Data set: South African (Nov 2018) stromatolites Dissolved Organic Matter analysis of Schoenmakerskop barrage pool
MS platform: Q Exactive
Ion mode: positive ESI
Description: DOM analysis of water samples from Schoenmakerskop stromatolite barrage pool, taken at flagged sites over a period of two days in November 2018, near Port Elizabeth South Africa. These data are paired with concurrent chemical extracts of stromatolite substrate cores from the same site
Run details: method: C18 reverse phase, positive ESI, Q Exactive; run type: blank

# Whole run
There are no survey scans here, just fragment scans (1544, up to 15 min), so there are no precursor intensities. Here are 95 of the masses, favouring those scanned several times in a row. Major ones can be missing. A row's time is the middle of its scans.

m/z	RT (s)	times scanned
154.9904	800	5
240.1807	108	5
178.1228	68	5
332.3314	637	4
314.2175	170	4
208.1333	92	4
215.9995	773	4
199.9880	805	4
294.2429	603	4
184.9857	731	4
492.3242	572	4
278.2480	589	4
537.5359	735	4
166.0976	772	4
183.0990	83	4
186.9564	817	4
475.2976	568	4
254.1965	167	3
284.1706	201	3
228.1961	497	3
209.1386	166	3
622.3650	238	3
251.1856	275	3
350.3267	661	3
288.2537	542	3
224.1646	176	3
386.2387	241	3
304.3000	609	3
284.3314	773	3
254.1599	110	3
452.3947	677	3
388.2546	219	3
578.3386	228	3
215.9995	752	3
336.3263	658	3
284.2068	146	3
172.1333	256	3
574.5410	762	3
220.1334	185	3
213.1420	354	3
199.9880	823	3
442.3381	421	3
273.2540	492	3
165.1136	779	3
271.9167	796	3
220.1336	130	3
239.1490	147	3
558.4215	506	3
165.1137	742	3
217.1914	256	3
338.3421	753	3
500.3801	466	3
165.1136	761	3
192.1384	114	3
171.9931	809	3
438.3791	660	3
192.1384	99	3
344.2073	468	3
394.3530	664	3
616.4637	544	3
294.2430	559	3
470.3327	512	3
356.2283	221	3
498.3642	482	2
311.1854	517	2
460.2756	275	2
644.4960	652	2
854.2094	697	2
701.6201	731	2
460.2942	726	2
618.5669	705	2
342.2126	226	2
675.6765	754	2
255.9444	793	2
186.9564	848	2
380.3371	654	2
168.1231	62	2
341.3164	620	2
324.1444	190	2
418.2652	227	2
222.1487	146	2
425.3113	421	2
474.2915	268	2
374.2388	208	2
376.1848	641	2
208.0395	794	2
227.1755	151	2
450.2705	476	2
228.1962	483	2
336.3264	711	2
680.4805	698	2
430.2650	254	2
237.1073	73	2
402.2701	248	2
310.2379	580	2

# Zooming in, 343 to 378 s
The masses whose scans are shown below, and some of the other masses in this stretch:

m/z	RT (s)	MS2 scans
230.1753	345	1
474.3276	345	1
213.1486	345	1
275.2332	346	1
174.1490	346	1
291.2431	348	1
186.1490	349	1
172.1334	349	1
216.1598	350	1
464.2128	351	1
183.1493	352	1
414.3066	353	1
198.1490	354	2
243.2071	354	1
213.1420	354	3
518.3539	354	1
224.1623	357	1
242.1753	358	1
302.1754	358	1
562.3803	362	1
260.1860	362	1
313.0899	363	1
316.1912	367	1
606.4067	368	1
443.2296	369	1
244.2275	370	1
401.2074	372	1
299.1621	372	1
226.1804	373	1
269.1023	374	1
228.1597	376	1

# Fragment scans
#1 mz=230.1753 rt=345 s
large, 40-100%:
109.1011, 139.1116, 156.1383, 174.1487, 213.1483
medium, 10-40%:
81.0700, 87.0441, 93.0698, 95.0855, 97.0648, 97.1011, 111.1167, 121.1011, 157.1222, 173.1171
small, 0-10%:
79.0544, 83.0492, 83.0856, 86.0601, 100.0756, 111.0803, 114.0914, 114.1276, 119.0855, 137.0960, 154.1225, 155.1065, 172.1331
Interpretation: The ion is C12H24NO3+. (p = 0.99).
Peak formulas, by exact mass:
81.0700: C6H9+
83.0492: C5H7O+
87.0441: C4H7O2+
93.0698: C7H9+
95.0855: C7H11+
97.0648: C6H9O+
97.1011: C7H13+
100.0756: C5H10NO+
109.1011: C8H13+
111.1167: C8H15+
119.0855: C9H11+
121.1011: C9H13+
137.0960: C9H13O+
139.1116: C9H15O+ loss of C3H9NO2
155.1065: C9H15O2+ loss of C3H9NO
156.1383: C9H18NO+ loss of C3H6O2
157.1222: C9H17O2+ loss of C3H7NO
173.1171: C9H17O3+ loss of C3H7N
174.1487: C9H20NO2+ loss of C3H4O
213.1483: C12H21O3+ loss of NH3

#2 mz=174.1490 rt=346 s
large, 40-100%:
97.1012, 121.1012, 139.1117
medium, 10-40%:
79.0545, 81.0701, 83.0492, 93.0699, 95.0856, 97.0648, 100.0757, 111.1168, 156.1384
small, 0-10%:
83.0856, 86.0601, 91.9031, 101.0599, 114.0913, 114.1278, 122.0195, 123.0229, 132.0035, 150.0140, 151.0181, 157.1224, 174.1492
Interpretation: The ion is C9H20NO2+. (p = 1.00).
Peak formulas, by exact mass:
79.0545: C6H7+
81.0701: C6H9+
83.0492: C5H7O+
86.0601: C4H8NO+ loss of C5H12O
93.0699: C7H9+
95.0856: C7H11+
97.0648: C6H9O+
97.1012: C7H13+ loss of C2H7NO2
100.0757: C5H10NO+ loss of C4H10O
111.1168: C8H15+ loss of CH5NO2
114.1278: C7H16N+ loss of C2H4O2
121.1012: C9H13+ loss of 2 H2O + NH3
139.1117: C9H15O+ loss of H2O + NH3
156.1384: C9H18NO+ loss of H2O
157.1224: C9H17O2+ loss of NH3
174.1492: C9H20NO2+ precursor

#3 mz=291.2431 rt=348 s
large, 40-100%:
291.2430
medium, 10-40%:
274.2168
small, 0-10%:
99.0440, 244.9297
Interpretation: Ion C18H31N2O+, likely [M+H]+ of C18H30N2O; structure open. (p = 0.90).
Peak formulas, by exact mass:
274.2168: C18H28NO+ loss of NH3
291.2430: C18H31N2O+ precursor

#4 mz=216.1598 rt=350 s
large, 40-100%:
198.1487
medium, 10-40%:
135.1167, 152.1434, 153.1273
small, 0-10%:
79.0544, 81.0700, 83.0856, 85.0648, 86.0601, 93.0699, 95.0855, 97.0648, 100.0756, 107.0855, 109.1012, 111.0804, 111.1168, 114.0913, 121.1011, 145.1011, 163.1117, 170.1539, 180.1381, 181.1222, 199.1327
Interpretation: Ion C11H22NO3+, likely [M+H]+ of C11H21NO3; structure open. (p = 1.00).
Peak formulas, by exact mass:
93.0699: C7H9+
97.0648: C6H9O+
107.0855: C8H11+
135.1167: C10H15+
152.1434: C10H18N+ loss of CH2O2 + H2O
153.1273: C10H17O+ loss of CH5NO2
163.1117: C11H15O+ loss of 2 H2O + NH3
170.1539: C10H20NO+ loss of CH2O2
180.1381: C11H18NO+ loss of 2 H2O
198.1487: C11H20NO2+ loss of H2O
Ranked candidates for C11H21NO3 [M+H]+:
11-amino-11-oxoundecanoic acid, NC(=O)CCCCCCCCCC(=O)O (in silico) 0.19
11-amino-2-oxoundecanoic acid, NCCCCCCCCCC(=O)C(=O)O 0.03
none of these 0.78

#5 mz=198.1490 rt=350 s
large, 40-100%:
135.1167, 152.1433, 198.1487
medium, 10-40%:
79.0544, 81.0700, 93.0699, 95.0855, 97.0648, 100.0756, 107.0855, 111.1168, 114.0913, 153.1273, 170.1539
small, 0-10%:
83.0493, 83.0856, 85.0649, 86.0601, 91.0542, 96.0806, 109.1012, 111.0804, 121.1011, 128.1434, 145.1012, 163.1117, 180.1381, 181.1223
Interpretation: Appears at about the same time as scan 4, and together they fit one molecule, C11H21NO3, as [M+H]+ there and [M+H-H2O]+ here. So this ion is probably C11H20NO2+.
Peak formulas, by exact mass:
79.0544: C6H7+
81.0700: C6H9+
83.0493: C5H7O+
83.0856: C6H11+
85.0649: C5H9O+
86.0601: C4H8NO+
91.0542: C7H7+
93.0699: C7H9+
95.0855: C7H11+
96.0806: C6H10N+
97.0648: C6H9O+
100.0756: C5H10NO+ loss of C6H10O
107.0855: C8H11+ loss of C3H9NO2
109.1012: C8H13+ loss of C3H7NO2
111.0804: C7H11O+ loss of C4H9NO
111.1168: C8H15+ loss of C3H5NO2
114.0913: C6H12NO+ loss of C5H8O
121.1011: C9H13+ loss of C2H7NO2
128.1434: C8H18N+ loss of C3H2O2
135.1167: C10H15+ loss of CH5NO2
145.1012: C11H13+ loss of 2 H2O + NH3
152.1433: C10H18N+ loss of CH2O2
153.1273: C10H17O+ loss of CH3NO
163.1117: C11H15O+ loss of H2O + NH3
170.1539: C10H20NO+ loss of CO
180.1381: C11H18NO+ loss of H2O
198.1487: C11H20NO2+ precursor

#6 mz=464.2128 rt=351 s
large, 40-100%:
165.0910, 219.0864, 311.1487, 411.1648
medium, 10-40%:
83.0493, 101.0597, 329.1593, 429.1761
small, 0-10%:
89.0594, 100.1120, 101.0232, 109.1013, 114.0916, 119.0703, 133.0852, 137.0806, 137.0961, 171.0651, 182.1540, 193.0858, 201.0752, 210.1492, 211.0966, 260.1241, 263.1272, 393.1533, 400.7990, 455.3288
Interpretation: Ion C20H34NO11+, likely [M+NH4]+ of C20H30O11; structure open. (p = 0.98).
Peak formulas, by exact mass:
83.0493: C5H7O+
101.0232: C4H5O3+
101.0597: C5H9O2+
109.1013: C8H13+
137.0961: C9H13O+
165.0910: C10H13O2+
171.0651: C8H11O4+
193.0858: C11H13O3+
201.0752: C9H13O5+
219.0864: C9H15O6+
311.1487: C16H23O6+
329.1593: C16H25O7+
393.1533: C20H25O8+
411.1648: C20H27O9+ loss of 2 H2O + NH3
429.1761: C20H29O10+ loss of H2O + NH3

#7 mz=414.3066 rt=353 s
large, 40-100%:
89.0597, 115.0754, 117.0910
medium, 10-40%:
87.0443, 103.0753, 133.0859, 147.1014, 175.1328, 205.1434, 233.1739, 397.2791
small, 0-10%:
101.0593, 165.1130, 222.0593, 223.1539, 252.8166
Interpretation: Ion C19H44NO8+, likely [M+NH4]+ of C19H40O8; structure open. (p = 0.98).
Peak formulas, by exact mass:
87.0443: C4H7O2+
89.0597: C4H9O2+
101.0593: C5H9O2+
103.0753: C5H11O2+
115.0754: C6H11O2+
117.0910: C6H13O2+
133.0859: C6H13O3+
147.1014: C7H15O3+
165.1130: C7H17O4+
175.1328: C9H19O3+
205.1434: C10H21O4+
223.1539: C10H23O5+
397.2791: C19H41O8+ loss of NH3
Ranked candidates for C19H40O8 [M+NH4]+:
CC(CO)OCC(C)OCC(C)OCC(C)OCC(C)OCCOCCO (in silico) 0.12
COCC(O)COC(C)COC(C)COC(C)COC(C)COC(C)CO 0.05
OCCCOCCCOCCCOCCCOCCCOCCOCCO (in silico) 0.03
none of these 0.80

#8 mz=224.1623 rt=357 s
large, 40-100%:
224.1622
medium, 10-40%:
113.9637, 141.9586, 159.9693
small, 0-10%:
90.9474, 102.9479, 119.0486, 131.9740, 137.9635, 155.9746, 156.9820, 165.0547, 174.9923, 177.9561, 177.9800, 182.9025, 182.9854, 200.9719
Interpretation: Reads as inorganic or metal-containing ion. (p = 0.80)

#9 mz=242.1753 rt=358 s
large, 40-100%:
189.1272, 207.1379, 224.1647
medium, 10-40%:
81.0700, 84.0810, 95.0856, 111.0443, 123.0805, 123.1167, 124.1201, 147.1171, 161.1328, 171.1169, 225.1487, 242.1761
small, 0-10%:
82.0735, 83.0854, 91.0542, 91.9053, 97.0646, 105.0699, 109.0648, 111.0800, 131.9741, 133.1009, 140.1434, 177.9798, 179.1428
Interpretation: The ion is C13H24NO3+. (p = 0.99).
Peak formulas, by exact mass:
81.0700: C6H9+
83.0854: C6H11+
84.0810: C5H10N+
91.0542: C7H7+
95.0856: C7H11+
97.0646: C6H9O+
105.0699: C8H9+
109.0648: C7H9O+
111.0443: C6H7O2+
111.0800: C7H11O+
123.0805: C8H11O+
123.1167: C9H15+
133.1009: C10H13+
140.1434: C9H18N+
147.1171: C11H15+
161.1328: C12H17+
171.1169: C13H15+
179.1428: C12H19O+ loss of CH5NO2
189.1272: C13H17O+ loss of 2 H2O + NH3
207.1379: C13H19O2+ loss of H2O + NH3
224.1647: C13H22NO2+ loss of H2O
225.1487: C13H21O3+ loss of NH3
242.1761: C13H24NO3+ precursor

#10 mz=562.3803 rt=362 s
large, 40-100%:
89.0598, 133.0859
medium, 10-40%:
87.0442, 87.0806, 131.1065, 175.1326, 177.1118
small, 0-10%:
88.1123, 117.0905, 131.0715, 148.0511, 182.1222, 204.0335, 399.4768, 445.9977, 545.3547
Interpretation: Ion C25H56NO12+, likely [M+NH4]+ of C25H52O12; structure open. (p = 0.99).
Peak formulas, by exact mass:
87.0442: C4H7O2+
87.0806: C5H11O+
89.0598: C4H9O2+
117.0905: C6H13O2+
131.1065: C7H15O2+
133.0859: C6H13O3+
175.1326: C9H19O3+
177.1118: C8H17O4+
545.3547: C25H53O12+ loss of NH3
Ranked candidates for C25H52O12 [M+NH4]+:
CCCOCCOCCOCCOCCOCCOCCOCCOCCOCCOCCOCCO 0.43
CC(C)OCCOCCOCCOCCOCCOCCOCCOCCOCCOCCOCCO 0.24
none of these 0.33

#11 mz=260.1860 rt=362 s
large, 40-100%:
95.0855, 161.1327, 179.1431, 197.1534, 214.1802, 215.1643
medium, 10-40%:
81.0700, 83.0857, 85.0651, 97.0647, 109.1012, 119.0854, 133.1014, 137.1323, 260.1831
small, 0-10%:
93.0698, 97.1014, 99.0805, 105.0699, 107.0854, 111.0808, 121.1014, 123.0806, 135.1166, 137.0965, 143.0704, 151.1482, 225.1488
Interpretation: The ion is C13H26NO4+. (p = 0.99).
Peak formulas, by exact mass:
81.0700: C6H9+
83.0857: C6H11+
85.0651: C5H9O+
93.0698: C7H9+
95.0855: C7H11+
97.0647: C6H9O+
97.1014: C7H13+
99.0805: C6H11O+
105.0699: C8H9+
107.0854: C8H11+
109.1012: C8H13+
111.0808: C7H11O+
119.0854: C9H11+
121.1014: C9H13+
123.0806: C8H11O+
133.1014: C10H13+
135.1166: C10H15+
137.0965: C9H13O+
137.1323: C10H17+
143.0704: C7H11O3+
151.1482: C11H19+
161.1327: C12H17+
179.1431: C12H19O+
197.1534: C12H21O2+ loss of CH5NO2
214.1802: C12H24NO2+ loss of CH2O2
215.1643: C12H23O3+ loss of CH3NO
225.1488: C13H21O3+ loss of H2O + NH3
260.1831: C13H26NO4+ precursor

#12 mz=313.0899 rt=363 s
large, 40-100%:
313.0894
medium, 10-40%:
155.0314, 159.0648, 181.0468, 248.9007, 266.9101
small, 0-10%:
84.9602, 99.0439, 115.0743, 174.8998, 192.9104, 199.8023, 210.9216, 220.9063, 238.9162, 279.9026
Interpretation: Ion C12H18NaO8+, likely [M+Na]+ of C12H18O8; structure open. (p = 0.99).
Peak formulas, by exact mass:
99.0439: C5H7O2+
155.0314: C5H8NaO4+
159.0648: C7H11O4+
181.0468: C7H10NaO4+
313.0894: C12H18NaO8+ precursor
Ranked candidates for C12H18O8 [M+Na]+:
COC(=O)CCC(=O)OCCOC(=O)CCC(=O)OC 0.17
2,3-diacetyloxypropyl 2-acetyloxypropanoate, CC(=O)OCC(COC(=O)C(C)OC(C)=O)OC(C)=O 0.06
2-(2-acetyloxypropanoyloxy)ethyl 2-acetyloxypropanoate, CC(=O)OC(C)C(=O)OCCOC(=O)C(C)OC(C)=O 0.06
none of these 0.71

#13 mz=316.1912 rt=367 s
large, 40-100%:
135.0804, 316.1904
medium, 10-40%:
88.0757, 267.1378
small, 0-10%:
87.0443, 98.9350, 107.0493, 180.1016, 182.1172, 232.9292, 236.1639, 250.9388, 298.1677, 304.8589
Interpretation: Ion C19H26NO3+, likely [M+H]+ of C19H25NO3; structure open. (p = 0.98).
Peak formulas, by exact mass:
88.0757: C4H10NO+
107.0493: C7H7O+
135.0804: C9H11O+
180.1016: C10H14NO2+
182.1172: C10H16NO2+
236.1639: C14H22NO2+ loss of C5H4O
267.1378: C18H19O2+
316.1904: C19H26NO3+ precursor
Ranked candidates for C19H25NO3 [M+H]+:
CNCC(O)COc1ccc(C(C)(C)c2ccc(O)cc2)cc1 (in silico) 0.21
none of these 0.79

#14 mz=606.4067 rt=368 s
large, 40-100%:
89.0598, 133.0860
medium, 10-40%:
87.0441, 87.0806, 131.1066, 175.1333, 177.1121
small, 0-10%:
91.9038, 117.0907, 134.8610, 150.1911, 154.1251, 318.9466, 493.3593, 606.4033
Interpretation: Ion C27H60NO13+, likely [M+NH4]+ of C27H56O13; structure open. (p = 0.98). Class: Organooxygen compounds.
Peak formulas, by exact mass:
87.0441: C4H7O2+
87.0806: C5H11O+
89.0598: C4H9O2+
117.0907: C6H13O2+
131.1066: C7H15O2+
133.0860: C6H13O3+
175.1333: C9H19O3+
177.1121: C8H17O4+
606.4033: C27H60NO13+ precursor
Ranked candidates for C27H56O13 [M+NH4]+:
CCCOCCOCCOCCOCCOCCOCCOCCOCCOCCOCCOCCOCCO 0.28
CC(C)OCCOCCOCCOCCOCCOCCOCCOCCOCCOCCOCCOCCO 0.24
none of these 0.48

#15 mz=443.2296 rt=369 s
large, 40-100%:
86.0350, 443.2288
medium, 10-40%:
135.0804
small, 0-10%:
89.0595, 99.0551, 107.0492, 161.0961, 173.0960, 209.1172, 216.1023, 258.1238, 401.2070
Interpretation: Ion C23H31N4O5+, likely [M+H]+ of C23H30N4O5; structure open. (p = 0.97).
Peak formulas, by exact mass:
99.0551: C4H7N2O+
135.0804: C9H11O+
173.0960: C12H13O+
209.1172: C12H17O3+
258.1238: C14H16N3O2+
401.2070: C22H29N2O5+ loss of CH2N2
443.2288: C23H31N4O5+ precursor

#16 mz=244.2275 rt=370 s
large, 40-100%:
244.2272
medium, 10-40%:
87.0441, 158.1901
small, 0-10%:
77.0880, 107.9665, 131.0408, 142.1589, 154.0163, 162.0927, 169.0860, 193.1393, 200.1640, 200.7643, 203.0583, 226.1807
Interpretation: Ion C14H30NO2+, likely [M+H]+ of C14H29NO2; structure open. (p = 0.93).
Peak formulas, by exact mass:
87.0441: C4H7O2+
142.1589: C9H20N+
158.1901: C10H24N+ loss of C4H6O2
200.1640: C11H22NO2+ loss of C3H8
244.2272: C14H30NO2+ precursor
Ranked candidates for C14H29NO2 [M+H]+:
4-(decylamino)butanoic acid, CCCCCCCCCCNCCCC(=O)O (in silico) 0.10
none of these 0.90

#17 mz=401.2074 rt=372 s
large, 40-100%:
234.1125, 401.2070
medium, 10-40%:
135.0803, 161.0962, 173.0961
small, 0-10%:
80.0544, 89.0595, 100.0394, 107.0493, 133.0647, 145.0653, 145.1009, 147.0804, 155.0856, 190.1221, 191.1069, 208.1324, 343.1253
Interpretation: Best ion formula, uncertain: C22H29N2O5+. (p = 0.88).
Peak formulas, by exact mass:
100.0394: C4H6NO2+
135.0803: C9H11O+
147.0804: C10H11O+
161.0962: C11H13O+
173.0961: C12H13O+
234.1125: C13H16NO3+
401.2070: C22H29N2O5+ precursor

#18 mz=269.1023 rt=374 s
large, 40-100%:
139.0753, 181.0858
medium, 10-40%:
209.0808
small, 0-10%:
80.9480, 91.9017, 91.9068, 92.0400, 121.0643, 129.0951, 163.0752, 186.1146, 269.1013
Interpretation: Ion C13H17O6+, likely [M+H]+ of C13H16O6; structure open. (p = 0.78).
Peak formulas, by exact mass:
139.0753: C8H11O2+
163.0752: C10H11O2+
181.0858: C10H13O3+ loss of C3H4O3
209.0808: C11H13O4+ loss of C2H4O2
269.1013: C13H17O6+ precursor

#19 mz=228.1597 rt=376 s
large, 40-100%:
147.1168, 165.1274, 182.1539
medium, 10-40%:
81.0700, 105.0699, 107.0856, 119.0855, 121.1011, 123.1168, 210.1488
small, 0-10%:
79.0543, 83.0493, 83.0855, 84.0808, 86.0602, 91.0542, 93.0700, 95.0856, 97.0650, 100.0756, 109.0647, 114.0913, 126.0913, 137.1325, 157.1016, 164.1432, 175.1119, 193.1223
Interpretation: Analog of FA 12:2;O2; mass difference -0.9840, +HN -O. So [M+H]+ of C12H21NO3. The scaffold is a hypothesis.
Peak formulas, by exact mass:
79.0543: C6H7+
81.0700: C6H9+
83.0493: C5H7O+
83.0855: C6H11+
84.0808: C5H10N+
91.0542: C7H7+
93.0700: C7H9+
95.0856: C7H11+
97.0650: C6H9O+
100.0756: C5H10NO+
105.0699: C8H9+
107.0856: C8H11+
109.0647: C7H9O+
119.0855: C9H11+
121.1011: C9H13+
123.1168: C9H15+
126.0913: C7H12NO+
137.1325: C10H17+ loss of C2H5NO3
147.1168: C11H15+
157.1016: C12H13+
164.1432: C11H18N+ loss of CH2O2 + H2O
165.1274: C11H17O+ loss of CH5NO2
175.1119: C12H15O+ loss of 2 H2O + NH3
182.1539: C11H20NO+ loss of CH2O2
193.1223: C12H17O2+ loss of H2O + NH3

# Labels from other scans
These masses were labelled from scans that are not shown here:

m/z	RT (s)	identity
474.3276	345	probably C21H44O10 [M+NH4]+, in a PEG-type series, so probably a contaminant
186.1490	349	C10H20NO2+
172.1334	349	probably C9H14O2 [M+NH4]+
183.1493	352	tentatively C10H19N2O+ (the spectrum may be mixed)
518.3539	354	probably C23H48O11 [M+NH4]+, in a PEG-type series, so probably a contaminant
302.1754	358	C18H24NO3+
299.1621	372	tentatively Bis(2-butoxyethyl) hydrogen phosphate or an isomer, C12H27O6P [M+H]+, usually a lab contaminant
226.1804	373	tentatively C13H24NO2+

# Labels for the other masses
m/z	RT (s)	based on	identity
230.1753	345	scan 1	C12H24NO3+
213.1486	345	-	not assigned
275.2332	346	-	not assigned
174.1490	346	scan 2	C9H20NO2+
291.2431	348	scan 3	probably C18H30N2O [M+H]+
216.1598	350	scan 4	probably C11H21NO3 [M+H]+
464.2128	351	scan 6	probably C20H30O11 [M+NH4]+
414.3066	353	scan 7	probably C19H40O8 [M+NH4]+
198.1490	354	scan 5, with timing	probably [M+H-H2O]+ of the molecule that gives 216.1598 (C11H21NO3)
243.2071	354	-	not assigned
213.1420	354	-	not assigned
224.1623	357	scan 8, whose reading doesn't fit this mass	not assigned
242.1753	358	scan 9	C13H24NO3+
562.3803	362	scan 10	probably C25H52O12 [M+NH4]+, in a PEG-type series, so probably a contaminant
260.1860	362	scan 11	C13H26NO4+
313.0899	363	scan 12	probably C12H18O8 [M+Na]+
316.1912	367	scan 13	probably C19H25NO3 [M+H]+
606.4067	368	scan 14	probably C27H56O13 [M+NH4]+, in a PEG-type series, so probably a contaminant
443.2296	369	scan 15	probably C23H30N4O5 [M+H]+
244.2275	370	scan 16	probably C14H29NO2 [M+H]+
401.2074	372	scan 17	tentatively C22H29N2O5+
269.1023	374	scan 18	probably C13H16O6 [M+H]+
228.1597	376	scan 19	probably C12H21NO3 [M+H]+

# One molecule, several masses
- At 350 s, 2 masses probably come from one molecule, C11H21NO3: 216.1598 [M+H]+ and 198.1490 [M+H-H2O]+.